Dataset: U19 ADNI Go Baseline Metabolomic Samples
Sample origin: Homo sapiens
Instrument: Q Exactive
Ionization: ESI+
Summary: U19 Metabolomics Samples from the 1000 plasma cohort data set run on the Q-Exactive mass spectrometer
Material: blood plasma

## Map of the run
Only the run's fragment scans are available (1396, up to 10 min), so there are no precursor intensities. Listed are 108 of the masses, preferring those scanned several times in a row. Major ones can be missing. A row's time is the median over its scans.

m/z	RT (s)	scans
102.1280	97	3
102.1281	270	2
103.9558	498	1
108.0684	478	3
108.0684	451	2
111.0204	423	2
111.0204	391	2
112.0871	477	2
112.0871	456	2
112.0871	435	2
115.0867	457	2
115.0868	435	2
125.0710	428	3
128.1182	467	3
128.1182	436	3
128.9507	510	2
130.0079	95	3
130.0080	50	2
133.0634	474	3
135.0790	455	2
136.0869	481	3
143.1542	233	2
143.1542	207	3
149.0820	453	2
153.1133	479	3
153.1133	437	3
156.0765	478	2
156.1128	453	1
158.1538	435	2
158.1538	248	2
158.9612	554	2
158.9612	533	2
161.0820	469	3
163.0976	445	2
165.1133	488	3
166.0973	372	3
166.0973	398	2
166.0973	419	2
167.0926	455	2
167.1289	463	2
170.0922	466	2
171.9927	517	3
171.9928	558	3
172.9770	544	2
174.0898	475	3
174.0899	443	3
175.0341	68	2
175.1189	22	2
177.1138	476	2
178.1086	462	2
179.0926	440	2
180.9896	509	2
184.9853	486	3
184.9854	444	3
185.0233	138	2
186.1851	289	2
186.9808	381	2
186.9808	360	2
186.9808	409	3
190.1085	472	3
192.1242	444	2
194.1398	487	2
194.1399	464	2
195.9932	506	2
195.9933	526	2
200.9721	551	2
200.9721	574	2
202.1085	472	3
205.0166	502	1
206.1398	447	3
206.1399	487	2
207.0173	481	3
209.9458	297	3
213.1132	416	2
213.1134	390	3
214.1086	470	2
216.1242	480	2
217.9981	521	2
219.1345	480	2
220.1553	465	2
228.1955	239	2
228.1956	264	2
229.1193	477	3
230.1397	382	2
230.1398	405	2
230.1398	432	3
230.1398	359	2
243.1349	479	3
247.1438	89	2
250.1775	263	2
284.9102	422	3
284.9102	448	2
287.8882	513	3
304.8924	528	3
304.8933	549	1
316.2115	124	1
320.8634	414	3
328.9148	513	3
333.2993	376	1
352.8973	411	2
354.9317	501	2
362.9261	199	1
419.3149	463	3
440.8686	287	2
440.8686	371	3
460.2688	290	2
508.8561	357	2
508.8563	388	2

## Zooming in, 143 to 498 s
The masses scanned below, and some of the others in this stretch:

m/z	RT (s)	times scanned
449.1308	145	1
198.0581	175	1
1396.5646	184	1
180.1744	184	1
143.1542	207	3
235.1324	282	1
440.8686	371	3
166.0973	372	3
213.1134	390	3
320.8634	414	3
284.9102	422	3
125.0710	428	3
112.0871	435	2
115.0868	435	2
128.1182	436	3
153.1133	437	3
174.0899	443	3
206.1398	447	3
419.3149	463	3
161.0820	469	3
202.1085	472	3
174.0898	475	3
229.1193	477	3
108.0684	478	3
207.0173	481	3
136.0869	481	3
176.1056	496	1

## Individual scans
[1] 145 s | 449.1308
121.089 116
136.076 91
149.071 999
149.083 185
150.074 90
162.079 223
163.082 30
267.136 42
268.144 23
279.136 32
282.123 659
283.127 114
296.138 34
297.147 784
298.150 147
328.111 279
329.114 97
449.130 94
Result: Fragment formulas: 328.111 C17H18N3O2S+, 282.123 C16H16N3O2+, 149.071 C8H9N2O+, 136.076 C8H10NO+. Tentative composition C20H25N4O4S2+.

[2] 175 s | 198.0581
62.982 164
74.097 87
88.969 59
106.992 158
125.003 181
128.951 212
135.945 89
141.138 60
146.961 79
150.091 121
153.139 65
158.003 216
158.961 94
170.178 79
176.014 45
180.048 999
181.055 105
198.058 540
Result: Neutral losses: H2O to 180.048. Tentative composition C9H12NO2S+. This spectrum alone may not be enough to confirm it.

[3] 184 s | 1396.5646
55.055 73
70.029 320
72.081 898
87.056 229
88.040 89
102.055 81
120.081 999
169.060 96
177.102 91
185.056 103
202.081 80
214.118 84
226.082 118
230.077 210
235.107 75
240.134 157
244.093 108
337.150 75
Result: Low-mass fragments fit 169.060 C7H9N2O3+, 120.081 C8H10N+, 102.055 C4H8NO2+, 88.040 C3H6NO2+, 87.056 C3H7N2O+.

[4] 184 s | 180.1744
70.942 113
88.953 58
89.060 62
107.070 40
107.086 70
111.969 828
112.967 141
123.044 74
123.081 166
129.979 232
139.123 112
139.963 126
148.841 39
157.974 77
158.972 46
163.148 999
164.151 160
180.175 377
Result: Neutral losses: NH3 to 163.148. Ion formula C12H22N+; adduct and structure open. This scan alone may not settle the call. Some main peaks are unassigned, so the spectrum may be mixed.

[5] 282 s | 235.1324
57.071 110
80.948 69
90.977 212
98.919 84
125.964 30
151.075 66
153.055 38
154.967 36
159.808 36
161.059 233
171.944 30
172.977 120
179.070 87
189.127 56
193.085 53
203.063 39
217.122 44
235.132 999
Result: Neutral losses: H2O to 217.122, C3H6 to 193.085, CH2O2 to 189.127, C4H8 to 179.070. Fragments: 193.085 C11H13O3+, 189.127 C13H17O+, 179.070 C10H11O3+, 161.059 C10H9O2+, 151.075 C9H11O2+, 57.071 C4H9+. Ion C14H19O3+, likely [M+H]+ of C14H18O3; structure open.
Structure candidates for C14H18O3 [M+H]+, most likely first: Stiripentol, CC(C)(C)C(O)C=Cc1ccc2c(c1)OCO2 0.23; CC(C)CC1=C(O)C2=C(CCCC2)C(=O)C1=O 0.03; other 0.74

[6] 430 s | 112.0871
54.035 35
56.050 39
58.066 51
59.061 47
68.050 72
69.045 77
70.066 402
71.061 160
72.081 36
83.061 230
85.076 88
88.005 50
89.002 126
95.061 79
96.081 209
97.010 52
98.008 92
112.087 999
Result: Ion formula C5H10N3+; adduct and structure open.

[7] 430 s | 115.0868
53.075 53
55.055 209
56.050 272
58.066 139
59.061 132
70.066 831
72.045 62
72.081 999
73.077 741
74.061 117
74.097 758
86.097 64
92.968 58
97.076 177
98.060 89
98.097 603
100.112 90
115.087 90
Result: Fragments: 72.081 C4H10N+, 70.066 C4H8N+. Ion C5H11N2O+, likely [M+H]+ of C5H10N2O; structure open.

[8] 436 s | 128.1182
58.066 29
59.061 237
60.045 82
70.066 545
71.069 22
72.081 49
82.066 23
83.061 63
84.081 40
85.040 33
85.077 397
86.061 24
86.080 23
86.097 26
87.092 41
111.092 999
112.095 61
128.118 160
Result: Fragments: 111.092 C6H11N2+, 70.066 C4H8N+. Ion formula C6H14N3+; adduct and structure open.
Structure candidates for C6H13N3 [M+H]+, most likely first: 2-(2-methyl-4,5-dihydroimidazol-1-yl)ethanamine, CC1=NCCN1CCN 0.10; other 0.90

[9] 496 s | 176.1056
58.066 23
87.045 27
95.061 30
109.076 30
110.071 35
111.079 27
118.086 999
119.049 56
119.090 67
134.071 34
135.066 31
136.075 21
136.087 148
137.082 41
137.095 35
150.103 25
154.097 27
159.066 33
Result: Low-mass fragments fit 136.087 C7H10N3+.

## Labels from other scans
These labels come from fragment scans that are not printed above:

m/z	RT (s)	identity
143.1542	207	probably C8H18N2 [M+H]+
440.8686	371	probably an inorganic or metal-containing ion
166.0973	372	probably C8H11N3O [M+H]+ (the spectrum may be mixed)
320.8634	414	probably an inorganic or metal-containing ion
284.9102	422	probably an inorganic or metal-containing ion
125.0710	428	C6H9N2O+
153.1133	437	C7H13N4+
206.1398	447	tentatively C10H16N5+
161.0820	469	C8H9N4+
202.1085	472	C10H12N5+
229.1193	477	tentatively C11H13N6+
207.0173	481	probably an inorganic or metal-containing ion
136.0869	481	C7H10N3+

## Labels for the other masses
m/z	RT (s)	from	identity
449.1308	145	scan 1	tentatively C20H25N4O4S2+
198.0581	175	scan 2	tentatively C9H12NO2S+
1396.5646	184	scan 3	unlabelled
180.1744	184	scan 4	probably C12H22N+ (the spectrum may be mixed)
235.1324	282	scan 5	probably C14H18O3 [M+H]+
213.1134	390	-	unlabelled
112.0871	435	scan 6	C5H10N3+
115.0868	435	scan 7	probably C5H10N2O [M+H]+
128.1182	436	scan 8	C6H14N3+
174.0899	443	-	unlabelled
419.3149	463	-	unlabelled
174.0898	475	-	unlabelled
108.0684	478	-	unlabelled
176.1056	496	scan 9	unlabelled